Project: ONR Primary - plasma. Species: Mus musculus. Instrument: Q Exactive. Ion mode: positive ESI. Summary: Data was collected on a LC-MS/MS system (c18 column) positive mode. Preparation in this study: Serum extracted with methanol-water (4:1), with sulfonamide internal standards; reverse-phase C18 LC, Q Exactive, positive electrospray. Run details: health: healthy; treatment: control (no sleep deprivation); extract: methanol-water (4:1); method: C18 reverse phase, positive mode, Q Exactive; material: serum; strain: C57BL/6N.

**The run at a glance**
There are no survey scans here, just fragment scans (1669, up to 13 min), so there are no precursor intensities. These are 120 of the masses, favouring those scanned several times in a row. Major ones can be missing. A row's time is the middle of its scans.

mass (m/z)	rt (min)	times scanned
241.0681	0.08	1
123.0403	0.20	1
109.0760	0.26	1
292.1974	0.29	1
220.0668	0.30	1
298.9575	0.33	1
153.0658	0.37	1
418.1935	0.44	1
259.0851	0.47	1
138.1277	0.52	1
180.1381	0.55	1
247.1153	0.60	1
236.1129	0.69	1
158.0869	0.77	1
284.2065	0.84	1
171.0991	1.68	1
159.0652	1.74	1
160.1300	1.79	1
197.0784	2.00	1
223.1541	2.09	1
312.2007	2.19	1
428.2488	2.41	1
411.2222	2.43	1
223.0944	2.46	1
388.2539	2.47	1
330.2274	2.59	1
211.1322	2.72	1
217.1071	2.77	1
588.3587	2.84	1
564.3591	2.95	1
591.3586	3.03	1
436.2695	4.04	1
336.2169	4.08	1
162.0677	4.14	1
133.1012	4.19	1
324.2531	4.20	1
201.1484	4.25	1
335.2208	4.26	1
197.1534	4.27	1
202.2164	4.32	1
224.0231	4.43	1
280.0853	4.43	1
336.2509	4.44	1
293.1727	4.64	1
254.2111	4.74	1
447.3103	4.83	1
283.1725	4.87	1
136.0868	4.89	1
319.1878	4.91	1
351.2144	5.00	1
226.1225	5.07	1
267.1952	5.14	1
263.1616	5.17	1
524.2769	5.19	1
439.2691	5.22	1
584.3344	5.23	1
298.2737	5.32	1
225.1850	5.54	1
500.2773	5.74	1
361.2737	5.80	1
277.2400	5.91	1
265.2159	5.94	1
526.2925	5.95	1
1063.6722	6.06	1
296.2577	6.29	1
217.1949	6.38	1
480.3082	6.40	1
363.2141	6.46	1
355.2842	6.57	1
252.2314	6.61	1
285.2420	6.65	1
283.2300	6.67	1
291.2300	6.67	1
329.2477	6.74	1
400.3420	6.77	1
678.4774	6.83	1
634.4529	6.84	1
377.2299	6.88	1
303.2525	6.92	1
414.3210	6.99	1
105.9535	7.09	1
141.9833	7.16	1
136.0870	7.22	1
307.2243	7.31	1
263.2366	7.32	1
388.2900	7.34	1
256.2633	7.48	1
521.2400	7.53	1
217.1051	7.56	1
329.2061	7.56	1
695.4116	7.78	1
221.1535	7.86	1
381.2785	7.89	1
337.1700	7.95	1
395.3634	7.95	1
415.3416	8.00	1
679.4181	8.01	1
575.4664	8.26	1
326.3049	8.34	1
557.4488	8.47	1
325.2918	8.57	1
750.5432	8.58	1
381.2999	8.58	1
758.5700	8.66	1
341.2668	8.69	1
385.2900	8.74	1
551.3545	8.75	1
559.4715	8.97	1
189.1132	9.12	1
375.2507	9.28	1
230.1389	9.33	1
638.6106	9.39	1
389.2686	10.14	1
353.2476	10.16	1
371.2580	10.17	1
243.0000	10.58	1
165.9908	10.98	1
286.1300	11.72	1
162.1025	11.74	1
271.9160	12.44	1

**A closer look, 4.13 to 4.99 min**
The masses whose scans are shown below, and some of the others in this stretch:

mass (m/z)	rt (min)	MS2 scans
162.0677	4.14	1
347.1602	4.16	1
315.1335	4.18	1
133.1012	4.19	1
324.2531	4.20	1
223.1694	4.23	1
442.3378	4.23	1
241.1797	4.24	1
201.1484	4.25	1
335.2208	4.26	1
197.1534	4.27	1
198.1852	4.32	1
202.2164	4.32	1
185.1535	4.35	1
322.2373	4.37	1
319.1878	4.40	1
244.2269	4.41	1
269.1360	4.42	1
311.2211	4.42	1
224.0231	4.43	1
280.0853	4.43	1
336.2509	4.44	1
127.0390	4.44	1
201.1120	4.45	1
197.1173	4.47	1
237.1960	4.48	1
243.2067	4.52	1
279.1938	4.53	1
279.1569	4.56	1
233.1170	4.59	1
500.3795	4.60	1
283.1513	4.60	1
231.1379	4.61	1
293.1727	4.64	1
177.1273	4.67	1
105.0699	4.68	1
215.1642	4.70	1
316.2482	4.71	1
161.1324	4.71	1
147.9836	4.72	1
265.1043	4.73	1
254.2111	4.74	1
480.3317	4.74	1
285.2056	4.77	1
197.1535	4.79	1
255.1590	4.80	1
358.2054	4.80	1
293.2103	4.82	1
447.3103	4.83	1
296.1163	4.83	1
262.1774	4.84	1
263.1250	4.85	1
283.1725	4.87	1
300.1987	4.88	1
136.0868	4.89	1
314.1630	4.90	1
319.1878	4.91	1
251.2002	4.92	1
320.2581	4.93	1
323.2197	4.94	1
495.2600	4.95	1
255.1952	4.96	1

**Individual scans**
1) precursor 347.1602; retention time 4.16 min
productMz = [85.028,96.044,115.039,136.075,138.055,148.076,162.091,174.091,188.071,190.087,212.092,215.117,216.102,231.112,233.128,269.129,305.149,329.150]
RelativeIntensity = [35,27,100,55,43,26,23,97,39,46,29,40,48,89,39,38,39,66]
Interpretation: C18H23N2O5+; most likely C18H22N2O5 as [M+H]+. No structure assigned. Confidence 0.86.
Peaks: m/z 85.028 C4H5O2+; m/z 96.044 C5H6NO+; m/z 115.039 C5H7O3+; m/z 136.075 C8H10NO+; m/z 138.055 C7H8NO2+; m/z 148.076 C9H10NO+; m/z 162.091 C10H12NO+; m/z 174.091 C11H12NO+; m/z 188.071 C11H10NO2+; m/z 190.087 C11H12NO2+; m/z 212.092 C10H14NO4+; m/z 215.117 C13H15N2O+; m/z 216.102 C13H14NO2+; m/z 231.112 C13H15N2O2+; m/z 233.128 C13H17N2O2+; m/z 269.129 C16H17N2O2+ loss of C2H6O3; m/z 305.149 C16H21N2O4+ loss of C2H2O; m/z 329.150 C18H21N2O4+ loss of H2O

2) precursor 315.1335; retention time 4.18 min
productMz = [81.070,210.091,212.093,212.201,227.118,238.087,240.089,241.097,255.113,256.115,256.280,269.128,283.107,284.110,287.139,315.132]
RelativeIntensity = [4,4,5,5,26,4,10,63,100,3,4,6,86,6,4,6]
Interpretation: Composition C17H19N2O4+; not identified further. Confidence 1.00.
Peaks: m/z 81.070 C6H9+; m/z 227.118 C14H15N2O+ loss of C3H4O3; m/z 240.089 C14H12N2O2+•; m/z 241.097 C14H13N2O2+ loss of C3H6O2; m/z 255.113 C15H15N2O2+ loss of C2H4O2; m/z 269.128 C16H17N2O2+ loss of CH2O2; m/z 283.107 C16H15N2O3+ loss of CH4O; m/z 315.132 C17H19N2O4+ (precursor)

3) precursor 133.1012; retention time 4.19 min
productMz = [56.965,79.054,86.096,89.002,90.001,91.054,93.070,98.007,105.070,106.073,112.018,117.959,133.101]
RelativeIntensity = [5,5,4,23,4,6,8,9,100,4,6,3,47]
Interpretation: Composition C10H13+; not identified further. May be an in-source fragment. Confidence 1.00.
Peaks: m/z 79.054 C6H7+ loss of C4H6; m/z 91.054 C7H7+ loss of C3H6; m/z 93.070 C7H9+ loss of C3H4; m/z 105.070 C8H9+ loss of C2H4; m/z 133.101 C10H13+ (precursor)

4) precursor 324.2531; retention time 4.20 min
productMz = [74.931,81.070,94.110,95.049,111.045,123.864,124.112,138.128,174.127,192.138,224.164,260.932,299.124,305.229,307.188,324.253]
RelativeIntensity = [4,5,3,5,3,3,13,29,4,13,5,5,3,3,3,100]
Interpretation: Composition C19H34NO3+; not identified further. Confidence 0.97.
Structure candidates for C19H33NO3 [M+H]+, most likely first: 0.09 CCCC1OC(=O)C=C(N2CCCC2C(CC)(CC)OC)C1C; 0.08 CCC(O)C(C)=CCC(C)C=C1CN2CCCC2C(C)(O)C1O; 0.07 CCC(CC)(OC)C1CCCN1C1=CC(=O)OC(C(C)C)C1C; 0.76 other
Peaks: m/z 81.070 C6H9+; m/z 95.049 C6H7O+; m/z 124.112 C8H14N+; m/z 138.128 C9H16N+; m/z 192.138 C12H18NO+; m/z 224.164 C13H22NO2+; m/z 324.253 C19H34NO3+ (precursor)

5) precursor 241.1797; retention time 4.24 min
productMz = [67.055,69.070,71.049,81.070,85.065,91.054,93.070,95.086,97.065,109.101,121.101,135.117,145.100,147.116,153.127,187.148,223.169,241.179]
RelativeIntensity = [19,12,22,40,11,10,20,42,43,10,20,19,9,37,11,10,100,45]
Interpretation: Composition C14H25O3+; not identified further. Confidence 0.99.
Peaks: m/z 67.055 C5H7+; m/z 69.070 C5H9+; m/z 71.049 C4H7O+; m/z 81.070 C6H9+; m/z 85.065 C5H9O+; m/z 91.054 C7H7+; m/z 93.070 C7H9+; m/z 95.086 C7H11+; m/z 97.065 C6H9O+; m/z 109.101 C8H13+; m/z 121.101 C9H13+; m/z 135.117 C10H15+; m/z 145.100 C11H13+; m/z 147.116 C11H15+; m/z 153.127 C10H17O+ loss of C4H8O2; m/z 187.148 C14H19+ loss of 3 H2O; m/z 223.169 C14H23O2+ loss of H2O; m/z 241.179 C14H25O3+ (precursor)

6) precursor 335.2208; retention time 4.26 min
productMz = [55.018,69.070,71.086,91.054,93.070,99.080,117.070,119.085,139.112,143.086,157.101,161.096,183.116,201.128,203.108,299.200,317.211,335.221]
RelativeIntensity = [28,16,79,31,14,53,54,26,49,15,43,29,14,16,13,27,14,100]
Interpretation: Composition C20H31O4+; not identified further. Confidence 1.00.
Peaks: m/z 55.018 C3H3O+; m/z 69.070 C5H9+; m/z 71.086 C5H11+; m/z 91.054 C7H7+; m/z 93.070 C7H9+; m/z 99.080 C6H11O+; m/z 117.070 C9H9+; m/z 119.085 C9H11+; m/z 139.112 C9H15O+; m/z 143.086 C11H11+; m/z 157.101 C12H13+; m/z 161.096 C11H13O+; m/z 183.116 C14H15+; m/z 201.128 C14H17O+; m/z 299.200 C20H27O2+ loss of 2 H2O; m/z 317.211 C20H29O3+ loss of H2O; m/z 335.221 C20H31O4+ (precursor)

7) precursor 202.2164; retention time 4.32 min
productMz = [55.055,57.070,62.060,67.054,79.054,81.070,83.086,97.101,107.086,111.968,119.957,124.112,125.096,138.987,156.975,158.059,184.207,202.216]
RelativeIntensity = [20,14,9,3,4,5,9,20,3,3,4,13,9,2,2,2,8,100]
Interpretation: C12H28NO+; most likely C12H27NO as [M+H]+. No structure assigned. Confidence 0.89.
Peaks: m/z 55.055 C4H7+; m/z 57.070 C4H9+; m/z 62.060 C2H8NO+; m/z 67.054 C5H7+; m/z 81.070 C6H9+; m/z 83.086 C6H11+; m/z 97.101 C7H13+; m/z 184.207 C12H26N+ loss of H2O; m/z 202.216 C12H28NO+ (precursor)

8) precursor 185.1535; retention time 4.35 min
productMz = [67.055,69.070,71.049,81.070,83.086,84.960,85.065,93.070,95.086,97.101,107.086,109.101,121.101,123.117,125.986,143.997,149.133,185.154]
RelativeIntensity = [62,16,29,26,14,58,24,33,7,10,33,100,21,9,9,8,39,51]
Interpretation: C11H21O2+; most likely C11H20O2 as [M+H]+. No structure assigned. Confidence 0.88.
Peaks: m/z 67.055 C5H7+; m/z 69.070 C5H9+; m/z 71.049 C4H7O+; m/z 81.070 C6H9+; m/z 83.086 C6H11+; m/z 85.065 C5H9O+; m/z 93.070 C7H9+; m/z 95.086 C7H11+ loss of C4H10O2; m/z 97.101 C7H13+ loss of C4H8O2; m/z 107.086 C8H11+; m/z 109.101 C8H13+ loss of C3H8O2; m/z 121.101 C9H13+; m/z 123.117 C9H15+ loss of C2H6O2; m/z 149.133 C11H17+ loss of 2 H2O; m/z 185.154 C11H21O2+ (precursor)

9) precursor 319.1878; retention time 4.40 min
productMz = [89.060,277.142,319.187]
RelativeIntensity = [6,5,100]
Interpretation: Composition C17H28NaO4+; not identified further. Another ion of the same compound would help confirm this. Confidence 0.97.
Peaks: m/z 277.142 C14H22NaO4+ loss of C3H6; m/z 319.187 C17H28NaO4+ (precursor)

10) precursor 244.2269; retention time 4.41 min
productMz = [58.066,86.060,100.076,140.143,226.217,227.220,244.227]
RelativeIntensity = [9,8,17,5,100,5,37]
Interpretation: C14H30NO2+; most likely C14H29NO2 as [M+H]+. No structure assigned. Confidence 0.95.
Peaks: m/z 58.066 C3H8N+; m/z 86.060 C4H8NO+; m/z 100.076 C5H10NO+; m/z 140.143 C9H18N+; m/z 226.217 C14H28NO+ loss of H2O; m/z 244.227 C14H30NO2+ (precursor)

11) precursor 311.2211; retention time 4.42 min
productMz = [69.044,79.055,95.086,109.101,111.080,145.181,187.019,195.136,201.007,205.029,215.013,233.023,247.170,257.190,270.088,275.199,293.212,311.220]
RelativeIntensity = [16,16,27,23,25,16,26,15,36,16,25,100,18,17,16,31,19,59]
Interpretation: Tentative composition C18H31O4+. A better scan would help confirm this.

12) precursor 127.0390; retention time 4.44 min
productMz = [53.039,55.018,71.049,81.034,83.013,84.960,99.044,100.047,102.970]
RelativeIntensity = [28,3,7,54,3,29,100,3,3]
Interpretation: Composition C6H7O3+; not identified further. Confidence 1.00.
Peaks: m/z 53.039 C4H5+ loss of C2H2O3; m/z 71.049 C4H7O+ loss of C2O2; m/z 81.034 C5H5O+ loss of CH2O2; m/z 99.044 C5H7O2+ loss of CO

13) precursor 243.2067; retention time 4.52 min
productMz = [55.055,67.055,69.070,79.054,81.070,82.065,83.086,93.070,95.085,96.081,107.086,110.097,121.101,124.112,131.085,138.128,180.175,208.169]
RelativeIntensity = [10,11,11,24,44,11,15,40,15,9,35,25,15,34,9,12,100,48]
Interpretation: C13H27N2O2+; most likely C13H23NO2 as [M+NH4]+. No structure assigned. Confidence 0.72.
Structure candidates for C13H23NO2 [M+NH4]+, most likely first: 0.32 12-cyanododecanoic acid, N#CCCCCCCCCCCCC(=O)O; 0.68 other
Peaks: m/z 55.055 C4H7+; m/z 67.055 C5H7+; m/z 69.070 C5H9+; m/z 79.054 C6H7+; m/z 81.070 C6H9+; m/z 82.065 C5H8N+; m/z 83.086 C6H11+; m/z 93.070 C7H9+; m/z 95.085 C7H11+; m/z 96.081 C6H10N+; m/z 107.086 C8H11+; m/z 110.097 C7H12N+; m/z 121.101 C9H13+; m/z 124.112 C8H14N+; m/z 131.085 C10H11+; m/z 138.128 C9H16N+; m/z 180.175 C12H22N+ loss of CH5NO2; m/z 208.169 C13H22NO+ loss of H2O + NH3

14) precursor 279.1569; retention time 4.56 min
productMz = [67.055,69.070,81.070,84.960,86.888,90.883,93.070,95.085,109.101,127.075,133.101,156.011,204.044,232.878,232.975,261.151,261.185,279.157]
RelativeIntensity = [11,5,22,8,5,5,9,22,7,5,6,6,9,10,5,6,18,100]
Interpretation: Composition C14H24NaO4+; not identified further. Another ion of the same compound would help confirm this. Confidence 0.92.
Peaks: m/z 67.055 C5H7+; m/z 69.070 C5H9+; m/z 81.070 C6H9+; m/z 93.070 C7H9+; m/z 95.085 C7H11+; m/z 109.101 C8H13+; m/z 127.075 C7H11O2+; m/z 133.101 C10H13+; m/z 279.157 C14H24NaO4+ (precursor)

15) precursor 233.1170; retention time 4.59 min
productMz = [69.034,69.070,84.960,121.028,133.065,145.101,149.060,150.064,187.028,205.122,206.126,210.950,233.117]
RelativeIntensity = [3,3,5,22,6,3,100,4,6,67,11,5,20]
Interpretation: Composition C14H17O3+; not identified further. Confidence 1.00.
Peaks: m/z 121.028 C7H5O2+; m/z 133.065 C9H9O+; m/z 149.060 C9H9O2+ loss of C5H8O; m/z 205.122 C13H17O2+ loss of CO; m/z 233.117 C14H17O3+ (precursor)

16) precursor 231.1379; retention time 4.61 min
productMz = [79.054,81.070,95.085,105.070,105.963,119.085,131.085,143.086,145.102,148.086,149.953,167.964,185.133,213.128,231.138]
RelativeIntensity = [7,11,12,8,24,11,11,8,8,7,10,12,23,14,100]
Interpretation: Composition C15H19O2+; not identified further. Confidence 0.99.
Peaks: m/z 79.054 C6H7+; m/z 81.070 C6H9+; m/z 95.085 C7H11+; m/z 105.070 C8H9+; m/z 119.085 C9H11+; m/z 131.085 C10H11+; m/z 143.086 C11H11+ loss of C4H8O2; m/z 145.102 C11H13+ loss of C4H6O2; m/z 185.133 C14H17+ loss of CH2O2; m/z 213.128 C15H17O+ loss of H2O; m/z 231.138 C15H19O2+ (precursor)

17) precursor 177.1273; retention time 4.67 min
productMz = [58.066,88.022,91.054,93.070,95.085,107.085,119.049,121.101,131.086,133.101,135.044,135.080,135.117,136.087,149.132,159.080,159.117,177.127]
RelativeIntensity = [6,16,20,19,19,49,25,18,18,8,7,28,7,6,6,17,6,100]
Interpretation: Composition C12H17O+; not identified further. Confidence 1.00.
Peaks: m/z 91.054 C7H7+ loss of C5H10O; m/z 93.070 C7H9+ loss of C5H8O; m/z 95.085 C7H11+ loss of C5H6O; m/z 107.085 C8H11+ loss of C4H6O; m/z 119.049 C8H7O+ loss of C4H10; m/z 121.101 C9H13+ loss of C3H4O; m/z 131.086 C10H11+ loss of C2H6O; m/z 133.101 C10H13+ loss of C2H4O; m/z 135.080 C9H11O+ loss of C3H6; m/z 135.117 C10H15+ loss of C2H2O; m/z 149.132 C11H17+ loss of CO; m/z 159.117 C12H15+ loss of H2O; m/z 177.127 C12H17O+ (precursor)

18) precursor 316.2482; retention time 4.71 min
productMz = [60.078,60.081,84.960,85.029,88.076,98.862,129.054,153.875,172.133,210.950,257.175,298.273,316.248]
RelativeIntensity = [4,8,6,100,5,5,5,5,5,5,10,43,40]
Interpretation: Fragments are those of a acylcarnitine. Mass fits CAR 10:0, C17H33NO4, as [M+H]+.
Peaks: m/z 60.081 C3H10N+; m/z 85.029 C4H5O2+; m/z 88.076 C4H10NO+; m/z 129.054 C6H9O3+; m/z 172.133 C9H18NO2+; m/z 257.175 C14H25O4+ loss of C3H9N; m/z 316.248 C17H34NO4+ (precursor)

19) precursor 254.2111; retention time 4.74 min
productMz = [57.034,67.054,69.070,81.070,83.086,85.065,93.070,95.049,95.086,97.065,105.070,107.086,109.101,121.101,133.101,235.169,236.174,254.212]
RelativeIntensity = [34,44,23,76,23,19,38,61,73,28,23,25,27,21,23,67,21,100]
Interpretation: Composition C15H28NO2+; not identified further. Confidence 1.00.
Peaks: m/z 57.034 C3H5O+; m/z 67.054 C5H7+; m/z 69.070 C5H9+; m/z 81.070 C6H9+; m/z 83.086 C6H11+; m/z 85.065 C5H9O+; m/z 93.070 C7H9+; m/z 95.049 C6H7O+; m/z 95.086 C7H11+; m/z 97.065 C6H9O+; m/z 105.070 C8H9+; m/z 107.086 C8H11+; m/z 109.101 C8H13+; m/z 121.101 C9H13+; m/z 133.101 C10H13+; m/z 254.212 C15H28NO2+ (precursor)

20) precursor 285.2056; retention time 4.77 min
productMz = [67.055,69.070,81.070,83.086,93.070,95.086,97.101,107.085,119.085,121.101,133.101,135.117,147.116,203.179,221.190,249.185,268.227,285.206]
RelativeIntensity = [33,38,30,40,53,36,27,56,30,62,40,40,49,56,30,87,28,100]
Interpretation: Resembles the [M+H]+ spectrum of Nephromopsic acid (CCCCCCCCCCCCCC1OC(=O)C(C)C1C(=O)O, m/z 327.2530); the precursor differs by -C3H6. So [M+H]+ of C16H28O4. The scaffold is a hypothesis.
Peaks: m/z 67.055 C5H7+; m/z 69.070 C5H9+; m/z 81.070 C6H9+; m/z 83.086 C6H11+; m/z 93.070 C7H9+; m/z 95.086 C7H11+; m/z 97.101 C7H13+; m/z 107.085 C8H11+; m/z 119.085 C9H11+; m/z 121.101 C9H13+; m/z 133.101 C10H13+; m/z 135.117 C10H15+; m/z 147.116 C11H15+; m/z 203.179 C15H23+; m/z 221.190 C15H25O+ loss of CH2O2 + H2O; m/z 249.185 C16H25O2+ loss of 2 H2O; m/z 285.206 C16H29O4+ (precursor)

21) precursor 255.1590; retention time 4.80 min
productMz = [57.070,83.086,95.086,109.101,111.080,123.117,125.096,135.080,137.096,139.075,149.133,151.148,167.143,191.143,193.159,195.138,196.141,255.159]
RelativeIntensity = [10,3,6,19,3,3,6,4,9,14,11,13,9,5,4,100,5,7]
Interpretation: Composition C14H23O4+; not identified further. Confidence 0.99.
Peaks: m/z 57.070 C4H9+; m/z 95.086 C7H11+; m/z 109.101 C8H13+; m/z 125.096 C8H13O+; m/z 135.080 C9H11O+; m/z 137.096 C9H13O+; m/z 139.075 C8H11O2+; m/z 149.133 C11H17+; m/z 151.148 C11H19+; m/z 167.143 C11H19O+ loss of C3H4O3; m/z 191.143 C13H19O+ loss of CH2O2 + H2O; m/z 193.159 C13H21O+ loss of CH2O3; m/z 195.138 C12H19O2+ loss of C2H4O2; m/z 255.159 C14H23O4+ (precursor)

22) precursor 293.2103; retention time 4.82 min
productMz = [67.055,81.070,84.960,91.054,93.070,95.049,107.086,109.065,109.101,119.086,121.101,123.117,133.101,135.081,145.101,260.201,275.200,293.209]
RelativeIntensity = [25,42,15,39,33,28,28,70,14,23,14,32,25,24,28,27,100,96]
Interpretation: Composition C18H29O3+; not identified further. Confidence 0.99.
Peaks: m/z 67.055 C5H7+; m/z 81.070 C6H9+; m/z 91.054 C7H7+; m/z 93.070 C7H9+; m/z 95.049 C6H7O+; m/z 107.086 C8H11+; m/z 109.065 C7H9O+; m/z 109.101 C8H13+; m/z 119.086 C9H11+; m/z 121.101 C9H13+; m/z 123.117 C9H15+; m/z 133.101 C10H13+; m/z 135.081 C9H11O+; m/z 145.101 C11H13+; m/z 275.200 C18H27O2+ loss of H2O; m/z 293.209 C18H29O3+ (precursor)

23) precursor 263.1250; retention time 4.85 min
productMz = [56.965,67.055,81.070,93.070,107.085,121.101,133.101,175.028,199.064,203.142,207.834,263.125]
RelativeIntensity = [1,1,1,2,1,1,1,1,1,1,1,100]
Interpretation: Composition C13H20NaO4+; not identified further. Another ion of the same compound would help confirm this. Confidence 0.96.
Peaks: m/z 67.055 C5H7+; m/z 81.070 C6H9+; m/z 93.070 C7H9+; m/z 107.085 C8H11+; m/z 121.101 C9H13+; m/z 133.101 C10H13+; m/z 263.125 C13H20NaO4+ (precursor)

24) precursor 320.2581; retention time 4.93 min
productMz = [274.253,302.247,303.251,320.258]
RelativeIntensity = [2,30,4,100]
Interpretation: C20H34NO2+; most likely C20H33NO2 as [M+H]+. No structure assigned. Confidence 1.00.
Peaks: m/z 274.253 C19H32N+ loss of CH2O2; m/z 302.247 C20H32NO+ loss of H2O; m/z 320.258 C20H34NO2+ (precursor)

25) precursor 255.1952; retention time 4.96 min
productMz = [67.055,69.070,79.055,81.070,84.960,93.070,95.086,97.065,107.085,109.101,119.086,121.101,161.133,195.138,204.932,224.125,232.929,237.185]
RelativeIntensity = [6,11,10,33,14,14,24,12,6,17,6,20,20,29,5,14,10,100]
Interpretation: Composition C15H27O3+; not identified further. Confidence 1.00.
Peaks: m/z 67.055 C5H7+; m/z 69.070 C5H9+; m/z 79.055 C6H7+; m/z 81.070 C6H9+; m/z 93.070 C7H9+; m/z 95.086 C7H11+; m/z 97.065 C6H9O+; m/z 107.085 C8H11+; m/z 109.101 C8H13+; m/z 119.086 C9H11+; m/z 121.101 C9H13+; m/z 161.133 C12H17+; m/z 195.138 C12H19O2+ loss of C3H8O; m/z 237.185 C15H25O2+ loss of H2O

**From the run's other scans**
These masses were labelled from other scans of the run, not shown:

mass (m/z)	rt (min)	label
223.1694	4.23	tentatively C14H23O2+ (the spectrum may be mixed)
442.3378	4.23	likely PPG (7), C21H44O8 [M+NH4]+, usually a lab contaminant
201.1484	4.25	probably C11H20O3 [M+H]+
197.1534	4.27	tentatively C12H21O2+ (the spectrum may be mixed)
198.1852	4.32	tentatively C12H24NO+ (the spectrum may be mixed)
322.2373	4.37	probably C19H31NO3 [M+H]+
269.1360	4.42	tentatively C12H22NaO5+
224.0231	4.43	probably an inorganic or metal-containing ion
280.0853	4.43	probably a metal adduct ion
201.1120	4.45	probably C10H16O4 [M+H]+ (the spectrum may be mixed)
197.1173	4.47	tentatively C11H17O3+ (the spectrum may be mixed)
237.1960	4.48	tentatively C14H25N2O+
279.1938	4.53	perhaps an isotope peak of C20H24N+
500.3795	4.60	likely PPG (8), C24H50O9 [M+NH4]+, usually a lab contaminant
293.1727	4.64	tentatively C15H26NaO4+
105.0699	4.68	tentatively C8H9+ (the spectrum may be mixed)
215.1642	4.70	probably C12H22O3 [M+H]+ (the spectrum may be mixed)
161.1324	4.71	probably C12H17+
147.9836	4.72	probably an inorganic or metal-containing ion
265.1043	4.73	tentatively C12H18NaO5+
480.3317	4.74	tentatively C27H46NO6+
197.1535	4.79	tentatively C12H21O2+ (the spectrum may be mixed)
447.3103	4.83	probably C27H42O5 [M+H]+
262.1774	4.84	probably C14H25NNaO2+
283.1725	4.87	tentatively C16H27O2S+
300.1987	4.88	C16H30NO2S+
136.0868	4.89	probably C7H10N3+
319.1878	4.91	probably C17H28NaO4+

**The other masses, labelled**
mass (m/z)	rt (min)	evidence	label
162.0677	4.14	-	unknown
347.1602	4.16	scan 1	probably C18H22N2O5 [M+H]+
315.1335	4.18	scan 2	C17H19N2O4+
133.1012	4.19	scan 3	C10H13+
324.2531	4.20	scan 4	C19H34NO3+
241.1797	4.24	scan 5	C14H25O3+
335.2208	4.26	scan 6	C20H31O4+
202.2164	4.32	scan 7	probably C12H27NO [M+H]+
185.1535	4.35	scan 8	probably C11H20O2 [M+H]+
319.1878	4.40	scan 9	probably C17H28NaO4+
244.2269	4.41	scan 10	probably C14H29NO2 [M+H]+
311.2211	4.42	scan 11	tentatively C18H31O4+
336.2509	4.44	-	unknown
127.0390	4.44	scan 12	C6H7O3+
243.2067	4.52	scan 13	probably C13H23NO2 [M+NH4]+
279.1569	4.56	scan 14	probably C14H24NaO4+
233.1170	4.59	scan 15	C14H17O3+
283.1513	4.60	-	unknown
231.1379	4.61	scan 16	C15H19O2+
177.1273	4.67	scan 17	C12H17O+
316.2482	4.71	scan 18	CAR 10:0, C17H33NO4 [M+H]+
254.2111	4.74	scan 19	C15H28NO2+
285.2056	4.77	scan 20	probably C16H28O4 [M+H]+
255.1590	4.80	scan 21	C14H23O4+
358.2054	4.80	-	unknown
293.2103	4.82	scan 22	C18H29O3+
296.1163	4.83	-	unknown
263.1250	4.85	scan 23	probably C13H20NaO4+
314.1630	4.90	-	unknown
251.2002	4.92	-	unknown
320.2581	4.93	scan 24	probably C20H33NO2 [M+H]+
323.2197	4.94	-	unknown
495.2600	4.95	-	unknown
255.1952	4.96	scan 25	C15H27O3+